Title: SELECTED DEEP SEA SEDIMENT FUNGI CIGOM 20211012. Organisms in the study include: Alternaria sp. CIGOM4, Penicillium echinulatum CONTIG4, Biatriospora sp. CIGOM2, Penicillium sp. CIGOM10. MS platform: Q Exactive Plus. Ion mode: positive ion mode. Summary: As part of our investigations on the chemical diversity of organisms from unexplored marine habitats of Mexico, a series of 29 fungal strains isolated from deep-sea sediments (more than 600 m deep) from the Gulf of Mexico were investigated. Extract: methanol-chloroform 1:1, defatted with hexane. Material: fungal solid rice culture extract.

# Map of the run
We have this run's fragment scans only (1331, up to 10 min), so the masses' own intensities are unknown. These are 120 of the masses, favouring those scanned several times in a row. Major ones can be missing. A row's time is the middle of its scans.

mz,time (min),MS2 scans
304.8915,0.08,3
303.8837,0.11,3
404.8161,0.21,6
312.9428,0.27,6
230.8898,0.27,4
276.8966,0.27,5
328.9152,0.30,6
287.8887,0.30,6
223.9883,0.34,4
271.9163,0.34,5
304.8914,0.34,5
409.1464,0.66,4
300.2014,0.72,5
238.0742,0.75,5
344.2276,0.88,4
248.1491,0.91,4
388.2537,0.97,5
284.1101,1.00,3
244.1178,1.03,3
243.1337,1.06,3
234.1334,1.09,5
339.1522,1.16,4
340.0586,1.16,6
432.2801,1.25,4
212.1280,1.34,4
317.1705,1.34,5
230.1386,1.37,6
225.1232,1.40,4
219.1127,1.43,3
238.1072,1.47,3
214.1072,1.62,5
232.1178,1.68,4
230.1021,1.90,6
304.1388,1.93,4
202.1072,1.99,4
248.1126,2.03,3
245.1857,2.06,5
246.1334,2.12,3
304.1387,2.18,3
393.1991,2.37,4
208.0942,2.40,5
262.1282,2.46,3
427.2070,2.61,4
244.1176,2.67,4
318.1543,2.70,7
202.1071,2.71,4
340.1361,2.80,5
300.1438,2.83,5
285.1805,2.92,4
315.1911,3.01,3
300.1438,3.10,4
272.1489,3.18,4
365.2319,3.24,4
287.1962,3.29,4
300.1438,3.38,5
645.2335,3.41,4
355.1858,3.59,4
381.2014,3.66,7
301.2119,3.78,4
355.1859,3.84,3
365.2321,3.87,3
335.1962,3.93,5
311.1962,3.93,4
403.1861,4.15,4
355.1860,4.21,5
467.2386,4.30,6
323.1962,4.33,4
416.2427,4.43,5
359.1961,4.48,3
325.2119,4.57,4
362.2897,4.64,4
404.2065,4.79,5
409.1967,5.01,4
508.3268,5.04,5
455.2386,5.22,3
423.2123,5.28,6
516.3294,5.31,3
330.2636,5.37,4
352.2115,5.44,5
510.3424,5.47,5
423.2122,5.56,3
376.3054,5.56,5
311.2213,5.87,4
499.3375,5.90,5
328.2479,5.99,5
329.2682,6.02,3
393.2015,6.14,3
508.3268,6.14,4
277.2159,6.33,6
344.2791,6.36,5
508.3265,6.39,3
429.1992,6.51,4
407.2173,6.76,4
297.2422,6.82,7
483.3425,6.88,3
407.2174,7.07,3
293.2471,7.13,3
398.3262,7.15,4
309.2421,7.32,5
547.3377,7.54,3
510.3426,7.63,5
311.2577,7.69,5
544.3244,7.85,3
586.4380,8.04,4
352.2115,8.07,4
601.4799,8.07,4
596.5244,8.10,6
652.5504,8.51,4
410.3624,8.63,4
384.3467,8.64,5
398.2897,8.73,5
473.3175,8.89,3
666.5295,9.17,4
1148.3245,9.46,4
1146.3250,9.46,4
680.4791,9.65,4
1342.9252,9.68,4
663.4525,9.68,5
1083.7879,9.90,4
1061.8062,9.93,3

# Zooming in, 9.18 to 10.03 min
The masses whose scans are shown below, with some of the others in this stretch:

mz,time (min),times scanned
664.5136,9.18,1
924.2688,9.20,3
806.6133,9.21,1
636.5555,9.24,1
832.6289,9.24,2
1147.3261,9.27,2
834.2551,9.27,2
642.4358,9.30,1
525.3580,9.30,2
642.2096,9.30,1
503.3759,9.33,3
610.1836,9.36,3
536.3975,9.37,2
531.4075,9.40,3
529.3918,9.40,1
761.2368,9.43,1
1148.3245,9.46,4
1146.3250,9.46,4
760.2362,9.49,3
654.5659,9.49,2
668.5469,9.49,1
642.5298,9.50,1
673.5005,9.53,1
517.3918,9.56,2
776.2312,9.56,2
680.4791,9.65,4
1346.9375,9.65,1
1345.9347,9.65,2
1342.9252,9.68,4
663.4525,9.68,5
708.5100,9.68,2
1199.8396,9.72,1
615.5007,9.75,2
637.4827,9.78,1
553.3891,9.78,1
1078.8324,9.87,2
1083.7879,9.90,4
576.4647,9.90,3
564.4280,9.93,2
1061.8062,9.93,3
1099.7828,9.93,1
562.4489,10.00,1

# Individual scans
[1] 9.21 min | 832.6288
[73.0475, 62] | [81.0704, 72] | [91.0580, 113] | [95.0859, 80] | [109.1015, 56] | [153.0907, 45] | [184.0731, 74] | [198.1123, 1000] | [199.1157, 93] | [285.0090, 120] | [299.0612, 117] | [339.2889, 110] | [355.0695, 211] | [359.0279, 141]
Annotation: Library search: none. Formula: undetermined. Low-mass fragments fit 109.1015 C8H13+, 95.0859 C7H11+, 81.0704 C6H9+.

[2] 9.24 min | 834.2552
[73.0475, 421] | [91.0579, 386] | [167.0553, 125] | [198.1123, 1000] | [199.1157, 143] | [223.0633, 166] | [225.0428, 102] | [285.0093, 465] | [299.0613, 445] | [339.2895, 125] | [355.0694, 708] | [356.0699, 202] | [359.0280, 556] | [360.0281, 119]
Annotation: Reads as siloxane background ion. Confidence 0.95.

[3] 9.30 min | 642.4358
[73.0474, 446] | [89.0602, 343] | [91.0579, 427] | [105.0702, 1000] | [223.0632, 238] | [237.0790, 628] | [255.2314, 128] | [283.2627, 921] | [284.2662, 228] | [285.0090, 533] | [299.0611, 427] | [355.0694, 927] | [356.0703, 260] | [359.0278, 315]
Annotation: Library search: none. Formula: undetermined. Low-mass fragments fit 105.0702 C8H9+, 89.0602 C4H9O2+. Possible markers: 89.0602 (polyethylene glycol unit).

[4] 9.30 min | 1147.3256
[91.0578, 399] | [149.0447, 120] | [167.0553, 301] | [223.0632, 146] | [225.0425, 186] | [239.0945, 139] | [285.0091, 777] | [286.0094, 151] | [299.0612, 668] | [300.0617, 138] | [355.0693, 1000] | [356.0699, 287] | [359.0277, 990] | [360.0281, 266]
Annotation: Reads as siloxane background ion. Confidence 0.95.

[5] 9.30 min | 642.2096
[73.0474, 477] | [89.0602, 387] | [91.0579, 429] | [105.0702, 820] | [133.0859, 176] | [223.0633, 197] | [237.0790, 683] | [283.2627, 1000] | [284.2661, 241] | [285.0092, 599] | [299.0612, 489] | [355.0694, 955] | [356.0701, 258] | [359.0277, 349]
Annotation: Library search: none. Formula: undetermined. Low-mass fragments fit 133.0859 C6H13O3+, 105.0702 C8H9+, 89.0602 C4H9O2+. Possible markers: 133.0859 (polyethylene glycol unit), 89.0602 (polyethylene glycol unit).

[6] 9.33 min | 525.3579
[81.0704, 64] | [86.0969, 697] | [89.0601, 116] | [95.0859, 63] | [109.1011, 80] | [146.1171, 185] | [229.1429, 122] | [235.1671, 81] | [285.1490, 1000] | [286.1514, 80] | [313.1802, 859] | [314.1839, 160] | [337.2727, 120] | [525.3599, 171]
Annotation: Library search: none. Formula: undetermined. Low-mass fragments fit 109.1011 C8H13+, 95.0859 C7H11+, 89.0601 C4H9O2+, 86.0969 C5H12N+, 81.0704 C6H9+. Possible markers: 86.0969 (leucine or isoleucine immonium).

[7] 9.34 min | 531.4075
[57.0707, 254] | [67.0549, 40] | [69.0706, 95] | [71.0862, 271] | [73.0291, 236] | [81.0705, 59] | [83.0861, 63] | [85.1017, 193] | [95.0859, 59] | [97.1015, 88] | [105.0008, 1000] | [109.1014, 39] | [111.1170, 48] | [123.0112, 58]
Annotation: [M+H]+ of C30H58O5S; probably CCCCCCCCCCCCOC(=O)CCSCCC(=O)OCCCCCCC(O)CCCCC or a near isomer. Confidence 0.85.
Annotated peaks:
- 57.0707 = C4H9+
- 67.0549 = C5H7+
- 69.0706 = C5H9+
- 71.0862 = C5H11+
- 73.0291 = C3H5O2+
- 81.0705 = C6H9+
- 83.0861 = C6H11+
- 85.1017 = C6H13+
- 95.0859 = C7H11+
- 97.1015 = C7H13+
- 105.0008 = C3H5O2S+
- 111.1170 = C8H15+
- 123.0112 = C3H7O3S+

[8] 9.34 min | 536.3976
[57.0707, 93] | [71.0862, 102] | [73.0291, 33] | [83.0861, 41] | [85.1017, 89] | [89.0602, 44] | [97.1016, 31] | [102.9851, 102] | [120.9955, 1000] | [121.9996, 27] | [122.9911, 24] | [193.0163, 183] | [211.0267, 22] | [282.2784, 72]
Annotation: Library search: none. Tentative formulas, best first: C28H58NO6S+ 0.39. Low-mass fragments fit 85.1017 C6H13+.

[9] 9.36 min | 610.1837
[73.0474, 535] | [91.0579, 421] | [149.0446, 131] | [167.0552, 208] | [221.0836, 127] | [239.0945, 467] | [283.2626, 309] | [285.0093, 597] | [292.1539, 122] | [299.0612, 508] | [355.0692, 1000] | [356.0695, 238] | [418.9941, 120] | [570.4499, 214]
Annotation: Reads as siloxane background ion. Confidence 0.95.

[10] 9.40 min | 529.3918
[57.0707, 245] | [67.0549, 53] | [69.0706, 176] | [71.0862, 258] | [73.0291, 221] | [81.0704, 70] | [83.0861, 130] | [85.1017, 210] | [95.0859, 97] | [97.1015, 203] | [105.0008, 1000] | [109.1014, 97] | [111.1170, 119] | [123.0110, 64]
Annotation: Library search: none. Tentative formulas, best first: C30H57O5S+ 0.77. Top candidate: [M+H]+ of C30H56O5S. Under C30H57O5S+: fragments: 123.0110 C3H7O3S+, 111.1170 C8H15+, 109.1014 C8H13+, 105.0008 C3H5O2S+, 97.1015 C7H13+, 95.0859 C7H11+, 85.1017 C6H13+, 83.0861 C6H11+, 81.0704 C6H9+, 73.0291 C3H5O2+, 71.0862 C5H11+, 69.0706 C5H9+, 67.0549 C5H7+, 57.0707 C4H9+.

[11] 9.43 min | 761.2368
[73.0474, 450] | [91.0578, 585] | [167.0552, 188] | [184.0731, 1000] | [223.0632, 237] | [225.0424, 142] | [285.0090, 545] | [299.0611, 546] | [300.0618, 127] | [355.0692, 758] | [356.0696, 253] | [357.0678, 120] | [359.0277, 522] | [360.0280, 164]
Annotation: Reads as siloxane background ion. Confidence 0.95.

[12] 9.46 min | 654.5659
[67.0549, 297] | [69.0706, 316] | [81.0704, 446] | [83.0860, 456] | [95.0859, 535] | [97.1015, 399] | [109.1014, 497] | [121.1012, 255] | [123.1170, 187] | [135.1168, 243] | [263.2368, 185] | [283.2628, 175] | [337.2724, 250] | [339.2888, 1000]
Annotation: The ion is C39H76NO6+. Confidence 0.96.
Annotated peaks:
- 67.0549 = C5H7+
- 69.0706 = C5H9+
- 81.0704 = C6H9+
- 83.0860 = C6H11+
- 95.0859 = C7H11+
- 97.1015 = C7H13+
- 109.1014 = C8H13+
- 121.1012 = C9H13+
- 123.1170 = C9H15+
- 135.1168 = C10H15+
- 263.2368 = C18H31O+
- 283.2628 = C18H35O2+

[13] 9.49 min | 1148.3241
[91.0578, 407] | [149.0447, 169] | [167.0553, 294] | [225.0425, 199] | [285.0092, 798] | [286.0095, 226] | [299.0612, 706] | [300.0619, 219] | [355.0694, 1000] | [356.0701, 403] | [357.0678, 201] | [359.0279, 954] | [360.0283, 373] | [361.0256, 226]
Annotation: Reads as siloxane background ion. Confidence 0.95.

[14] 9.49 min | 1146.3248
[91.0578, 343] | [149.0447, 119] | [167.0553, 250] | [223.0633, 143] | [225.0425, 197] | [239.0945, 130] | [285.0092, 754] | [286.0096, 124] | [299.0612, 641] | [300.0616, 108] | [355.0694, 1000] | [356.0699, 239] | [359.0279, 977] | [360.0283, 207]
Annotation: Reads as siloxane background ion. Confidence 0.95.

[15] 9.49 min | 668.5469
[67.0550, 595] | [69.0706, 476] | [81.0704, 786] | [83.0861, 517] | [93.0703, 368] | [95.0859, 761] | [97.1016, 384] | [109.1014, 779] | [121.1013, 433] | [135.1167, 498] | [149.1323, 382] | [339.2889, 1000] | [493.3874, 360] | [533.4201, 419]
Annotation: Tentative composition C39H74NO7+. Confidence 0.85.
Annotated peaks:
- 67.0550 = C5H7+
- 69.0706 = C5H9+
- 81.0704 = C6H9+
- 83.0861 = C6H11+
- 93.0703 = C7H9+
- 95.0859 = C7H11+
- 97.1016 = C7H13+
- 109.1014 = C8H13+
- 121.1013 = C9H13+
- 135.1167 = C10H15+
- 149.1323 = C11H17+

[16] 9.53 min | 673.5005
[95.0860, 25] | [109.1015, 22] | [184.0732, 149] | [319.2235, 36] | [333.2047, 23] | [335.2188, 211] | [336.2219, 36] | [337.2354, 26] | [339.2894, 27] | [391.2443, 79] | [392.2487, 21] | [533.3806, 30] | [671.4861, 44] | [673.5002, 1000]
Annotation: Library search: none. Formula: undetermined. Low-mass fragments fit 109.1015 C8H13+, 95.0860 C7H11+.

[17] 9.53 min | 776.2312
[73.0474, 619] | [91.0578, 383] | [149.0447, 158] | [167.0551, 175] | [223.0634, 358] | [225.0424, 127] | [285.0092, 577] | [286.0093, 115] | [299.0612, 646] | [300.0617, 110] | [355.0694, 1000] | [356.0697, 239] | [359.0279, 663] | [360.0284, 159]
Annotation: Reads as siloxane background ion. Confidence 0.95.

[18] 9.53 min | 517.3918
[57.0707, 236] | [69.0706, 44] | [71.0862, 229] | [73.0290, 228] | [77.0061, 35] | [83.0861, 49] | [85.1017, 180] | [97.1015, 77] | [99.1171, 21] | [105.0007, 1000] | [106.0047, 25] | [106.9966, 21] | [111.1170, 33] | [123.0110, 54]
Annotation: The ion is C29H57O5S+. Confidence 0.96.
Annotated peaks:
- 57.0707 = C4H9+
- 69.0706 = C5H9+
- 71.0862 = C5H11+
- 73.0290 = C3H5O2+
- 83.0861 = C6H11+
- 85.1017 = C6H13+
- 97.1015 = C7H13+
- 105.0007 = C3H5O2S+
- 123.0110 = C3H7O3S+

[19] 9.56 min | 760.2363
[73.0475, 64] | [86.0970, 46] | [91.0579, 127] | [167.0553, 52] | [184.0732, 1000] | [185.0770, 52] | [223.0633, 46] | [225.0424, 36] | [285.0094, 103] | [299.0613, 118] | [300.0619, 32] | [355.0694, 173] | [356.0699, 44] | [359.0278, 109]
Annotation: Reads as siloxane background ion. Confidence 0.95.

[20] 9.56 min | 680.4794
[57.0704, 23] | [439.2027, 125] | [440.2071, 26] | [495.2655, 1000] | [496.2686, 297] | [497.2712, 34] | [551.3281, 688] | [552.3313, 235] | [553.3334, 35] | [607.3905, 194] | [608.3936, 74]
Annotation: Tentatively Tris(2,4-di-tert-butylphenyl)phosphate, CC(C)(C)c1ccc(OP(=O)(Oc2ccc(C(C)(C)C)cc2C(C)(C)C)Oc2ccc(C(C)(C)C)cc2C(C)(C)C)c(C(C)(C)C)c1 or a related isomer (C42H63O4P, [M+NH4]+). Confidence 0.65.
Chance of each structure for C42H63O4P [M+NH4]+:
- Tris(2,4-di-tert-butylphenyl)phosphate, CC(C)(C)c1ccc(OP(=O)(Oc2ccc(C(C)(C)C)cc2C(C)(C)C)Oc2ccc(C(C)(C)C)cc2C(C)(C)C)c(C(C)(C)C)c1 43%
- tris(3,5-ditert-butylphenyl) phosphate, CC(C)(C)c1cc(OP(=O)(Oc2cc(C(C)(C)C)cc(C(C)(C)C)c2)Oc2cc(C(C)(C)C)cc(C(C)(C)C)c2)cc(C(C)(C)C)c1 5%
- not listed 52%
Annotated peaks:
- 495.2655 = C30H40O4P+
- 551.3281 = C34H48O4P+
- 607.3905 = C38H56O4P+ (loss of C4H11N)

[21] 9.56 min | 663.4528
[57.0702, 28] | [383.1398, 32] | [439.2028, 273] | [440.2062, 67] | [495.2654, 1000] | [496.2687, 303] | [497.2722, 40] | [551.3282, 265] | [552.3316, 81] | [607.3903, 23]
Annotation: Appears at about the same time as scan 20, and together they fit one molecule, C42H63O4P, as [M+NH4]+ there and [M+H]+ here. [M+H]+ of C42H63O4P, probably Tris(2,4-di-tert-butylphenyl)phosphate, CC(C)(C)c1ccc(OP(=O)(Oc2ccc(C(C)(C)C)cc2C(C)(C)C)Oc2ccc(C(C)(C)C)cc2C(C)(C)C)c(C(C)(C)C)c1. Confidence 0.84. Likely class: Organic phosphoric acids and derivatives.
Chance of each structure for C42H63O4P [M+H]+:
- Tris(2,4-di-tert-butylphenyl)phosphate, CC(C)(C)c1ccc(OP(=O)(Oc2ccc(C(C)(C)C)cc2C(C)(C)C)Oc2ccc(C(C)(C)C)cc2C(C)(C)C)c(C(C)(C)C)c1 84%
- not listed 16%
Annotated peaks:
- 495.2654 = C30H40O4P+
- 551.3282 = C34H48O4P+

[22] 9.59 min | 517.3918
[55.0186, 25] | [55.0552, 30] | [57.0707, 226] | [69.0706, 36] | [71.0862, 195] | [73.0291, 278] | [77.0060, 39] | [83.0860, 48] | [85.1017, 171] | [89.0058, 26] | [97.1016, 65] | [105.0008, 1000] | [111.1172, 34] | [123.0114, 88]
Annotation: The ion is C29H57O5S+. Confidence 0.96.
Annotated peaks:
- 57.0707 = C4H9+
- 71.0862 = C5H11+
- 73.0291 = C3H5O2+
- 83.0860 = C6H11+
- 85.1017 = C6H13+
- 97.1016 = C7H13+
- 105.0008 = C3H5O2S+
- 123.0114 = C3H7O3S+

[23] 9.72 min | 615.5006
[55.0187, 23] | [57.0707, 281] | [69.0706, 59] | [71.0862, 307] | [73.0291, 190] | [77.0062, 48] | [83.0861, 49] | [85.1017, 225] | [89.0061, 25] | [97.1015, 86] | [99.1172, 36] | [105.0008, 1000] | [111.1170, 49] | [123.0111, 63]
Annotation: The ion is C36H71O5S+. Confidence 0.92.
Annotated peaks:
- 57.0707 = C4H9+
- 69.0706 = C5H9+
- 71.0862 = C5H11+
- 73.0291 = C3H5O2+
- 77.0062 = C2H5OS+
- 83.0861 = C6H11+
- 85.1017 = C6H13+
- 97.1015 = C7H13+
- 105.0008 = C3H5O2S+
- 111.1170 = C8H15+
- 123.0111 = C3H7O3S+

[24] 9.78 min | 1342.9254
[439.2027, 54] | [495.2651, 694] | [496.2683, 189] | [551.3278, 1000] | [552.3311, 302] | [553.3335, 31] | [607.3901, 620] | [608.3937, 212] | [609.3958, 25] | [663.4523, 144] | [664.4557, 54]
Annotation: This mass peaks at the same time as that of scan 21, and the two masses fit one molecule, C42H63O4P, as [M+H]+ there and [2M+NH4]+ here. So this ion is probably C84H130NO8P2+.

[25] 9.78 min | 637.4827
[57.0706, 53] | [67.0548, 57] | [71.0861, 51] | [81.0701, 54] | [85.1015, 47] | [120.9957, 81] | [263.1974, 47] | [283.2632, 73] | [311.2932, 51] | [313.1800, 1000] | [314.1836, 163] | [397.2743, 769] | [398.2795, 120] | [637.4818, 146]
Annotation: The ion is C36H70NaO5S+. This ion alone may not settle the call.

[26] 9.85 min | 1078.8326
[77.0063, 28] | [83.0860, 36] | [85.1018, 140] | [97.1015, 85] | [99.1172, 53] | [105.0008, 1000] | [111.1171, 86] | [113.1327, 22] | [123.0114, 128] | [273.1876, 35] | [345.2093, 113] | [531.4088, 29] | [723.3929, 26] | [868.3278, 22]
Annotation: Tentatively CCCCCCCCCCCCOC(=O)CCSCCC(=O)OCCCCCCC(O)CCCCC or a related isomer (C30H58O5S, [2M+NH4]+). This ion alone may not settle the call. Confidence 0.61.
Annotated peaks:
- 85.1018 = C6H13+
- 97.1015 = C7H13+
- 99.1172 = C7H15+
- 105.0008 = C3H5O2S+
- 111.1171 = C8H15+
- 123.0114 = C3H7O3S+

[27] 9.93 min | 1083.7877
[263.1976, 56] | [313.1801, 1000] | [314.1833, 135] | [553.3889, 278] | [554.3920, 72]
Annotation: Appears at about the same time as scan 26, and together they fit one molecule, C30H58O5S, as [2M+NH4]+ there and [2M+Na]+ here. [2M+Na]+ of C30H58O5S; probably CCCCCCCCCCCCOC(=O)CCSCCC(=O)OCCCCCCC(O)CCCCC or a near isomer. This ion alone may not settle the call. Confidence 0.81.
Annotated peaks:
- 313.1801 = C20H25O3+

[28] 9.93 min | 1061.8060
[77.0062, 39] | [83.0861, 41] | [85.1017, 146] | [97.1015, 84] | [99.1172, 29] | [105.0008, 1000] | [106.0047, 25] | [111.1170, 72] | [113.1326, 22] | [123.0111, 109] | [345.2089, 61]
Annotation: Elutes with scan 27, and together they fit one molecule, C30H58O5S, as [2M+Na]+ there and [2M+H]+ here. That would make the ion C60H117O10S2+.
Chance of each structure for C30H58O5S [2M+H]+:
- Didodecyl 3,3'-sulphinylbispropionate, CCCCCCCCCCCCOC(=O)CC[S+]([O-])CCC(=O)OCCCCCCCCCCCC 21%
- CCCCCCCCCCCCOC(=O)CCSCCC(=O)OCCCCCCCCCCCCO (in silico) 6%
- CCCCCCCCCCCCOC(=O)CCSCCC(OCCCCCCCCCCCC)=[O+][O-] 4%
- not listed 69%
Annotated peaks:
- 83.0861 = C6H11+
- 85.1017 = C6H13+
- 97.1015 = C7H13+
- 105.0008 = C3H5O2S+
- 111.1170 = C8H15+
- 123.0111 = C3H7O3S+

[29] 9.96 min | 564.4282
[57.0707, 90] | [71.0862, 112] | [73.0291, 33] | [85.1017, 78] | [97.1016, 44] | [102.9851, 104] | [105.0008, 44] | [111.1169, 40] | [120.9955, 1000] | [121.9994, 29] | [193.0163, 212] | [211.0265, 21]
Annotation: Ion C30H62NO6S+, likely [M+NH4]+ of C30H58O6S; structure open. Confidence 0.96.
Chance of each structure for C30H58O6S [M+NH4]+:
- Propanoic acid, 3,3'-sulfonylbis-, didodecyl ester, CCCCCCCCCCCCOC(=O)CCS(=O)(=O)CCC(=O)OCCCCCCCCCCCC 17%
- CCCCCCCCCCC(C)OC(=O)CCS(=O)(=O)CCC(=O)OC(C)CCCCCCCCCC (in silico) 3%
- not listed 80%
Annotated peaks:
- 57.0707 = C4H9+
- 71.0862 = C5H11+
- 85.1017 = C6H13+
- 97.1016 = C7H13+
- 102.9851 = C3H3O2S+
- 105.0008 = C3H5O2S+
- 111.1169 = C8H15+
- 120.9955 = C3H5O3S+

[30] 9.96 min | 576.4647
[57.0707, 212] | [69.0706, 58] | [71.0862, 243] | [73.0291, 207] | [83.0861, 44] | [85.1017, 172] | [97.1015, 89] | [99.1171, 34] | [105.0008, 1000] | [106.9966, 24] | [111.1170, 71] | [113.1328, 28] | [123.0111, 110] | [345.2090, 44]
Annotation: Ion C32H66NO5S+, likely [M+NH4]+ of C32H62O5S; structure open. Confidence 0.91.
Chance of each structure for C32H62O5S [M+NH4]+:
- CCCCCCCCCCCCCCOC(=O)CCS(=O)CCC(=O)OCCCCCCCCCCCC (in silico) 20%
- not listed 80%
Annotated peaks:
- 57.0707 = C4H9+
- 69.0706 = C5H9+
- 71.0862 = C5H11+
- 73.0291 = C3H5O2+
- 83.0861 = C6H11+
- 85.1017 = C6H13+
- 97.1015 = C7H13+
- 105.0008 = C3H5O2S+
- 111.1170 = C8H15+
- 123.0111 = C3H7O3S+

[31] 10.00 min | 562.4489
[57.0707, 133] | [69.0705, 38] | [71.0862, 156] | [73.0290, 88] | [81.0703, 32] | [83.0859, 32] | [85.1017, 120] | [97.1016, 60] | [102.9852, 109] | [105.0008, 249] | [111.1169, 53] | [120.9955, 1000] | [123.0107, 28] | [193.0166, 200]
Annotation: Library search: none. Tentative formulas, best first: C31H64NO5S+ 0.08. Low-mass fragments fit 111.1169 C8H15+, 97.1016 C7H13+, 85.1017 C6H13+, 73.0290 C3H5O2+.

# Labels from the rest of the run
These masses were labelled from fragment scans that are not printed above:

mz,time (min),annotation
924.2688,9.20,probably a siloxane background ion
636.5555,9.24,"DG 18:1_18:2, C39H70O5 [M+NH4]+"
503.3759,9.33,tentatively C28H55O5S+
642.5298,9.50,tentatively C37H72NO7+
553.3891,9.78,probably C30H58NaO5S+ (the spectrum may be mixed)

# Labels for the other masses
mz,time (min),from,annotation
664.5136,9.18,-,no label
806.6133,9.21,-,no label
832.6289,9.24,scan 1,no label
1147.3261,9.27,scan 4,probably a siloxane background ion
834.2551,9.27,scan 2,probably a siloxane background ion
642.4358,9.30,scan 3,no label
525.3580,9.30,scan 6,no label
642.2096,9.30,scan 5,no label
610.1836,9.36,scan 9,probably a siloxane background ion
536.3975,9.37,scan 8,no label
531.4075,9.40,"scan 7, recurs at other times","likely CCCCCCCCCCCCOC(=O)CCSCCC(=O)OCCCCCCC(O)CCCCC or an isomer, C30H58O5S [M+H]+, usually a lab contaminant (perhaps background, or a peak's tail)"
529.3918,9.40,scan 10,no label
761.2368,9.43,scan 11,probably a siloxane background ion
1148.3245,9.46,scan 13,probably a siloxane background ion
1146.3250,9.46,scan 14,probably a siloxane background ion
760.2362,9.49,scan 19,probably a siloxane background ion
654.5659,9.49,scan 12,C39H76NO6+
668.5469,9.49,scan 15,tentatively C39H74NO7+
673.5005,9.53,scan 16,no label
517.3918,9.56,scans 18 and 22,C29H57O5S+
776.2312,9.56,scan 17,probably a siloxane background ion
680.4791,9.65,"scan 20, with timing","probably [M+NH4]+ of the molecule that gives 663.4525 (likely Tris(2,4-di-tert-butylphenyl)phosphate), usually a lab contaminant"
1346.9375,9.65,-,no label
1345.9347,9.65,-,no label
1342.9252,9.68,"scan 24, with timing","probably [2M+NH4]+ of the molecule that gives 663.4525 (likely Tris(2,4-di-tert-butylphenyl)phosphate), usually a lab contaminant"
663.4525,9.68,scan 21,"likely Tris(2,4-di-tert-butylphenyl)phosphate, C42H63O4P [M+H]+, usually a lab contaminant"
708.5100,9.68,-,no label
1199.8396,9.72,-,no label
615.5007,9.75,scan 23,C36H71O5S+
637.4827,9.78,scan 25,probably C36H70NaO5S+
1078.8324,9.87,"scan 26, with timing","probably [2M+NH4]+ of the molecule that gives 1083.7879 (likely CCCCCCCCCCCCOC(=O)CCSCCC(=O)OCCCCCCC(O)CCCCC or an isomer), usually a lab contaminant"
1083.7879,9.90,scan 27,"likely CCCCCCCCCCCCOC(=O)CCSCCC(=O)OCCCCCCC(O)CCCCC or an isomer, C30H58O5S [2M+Na]+, usually a lab contaminant"
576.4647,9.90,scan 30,probably C32H62O5S [M+NH4]+
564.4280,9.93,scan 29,probably C30H58O6S [M+NH4]+
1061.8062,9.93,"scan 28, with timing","probably [2M+H]+ of the molecule that gives 1083.7879 (likely CCCCCCCCCCCCOC(=O)CCSCCC(=O)OCCCCCCC(O)CCCCC or an isomer), usually a lab contaminant"
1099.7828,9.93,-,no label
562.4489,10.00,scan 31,no label

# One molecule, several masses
- At 9.68 min, 3 masses probably come from one molecule, likely Tris(2,4-di-tert-butylphenyl)phosphate (C42H63O4P), usually a lab contaminant: 663.4525 [M+H]+, 680.4791 [M+NH4]+ and 1342.9252 [2M+NH4]+.
- At 9.90 min, 3 masses probably come from one molecule, likely CCCCCCCCCCCCOC(=O)CCSCCC(=O)OCCCCCCC(O)CCCCC or an isomer (C30H58O5S), usually a lab contaminant: 1083.7879 [2M+Na]+, 1061.8062 [2M+H]+ and 1078.8324 [2M+NH4]+.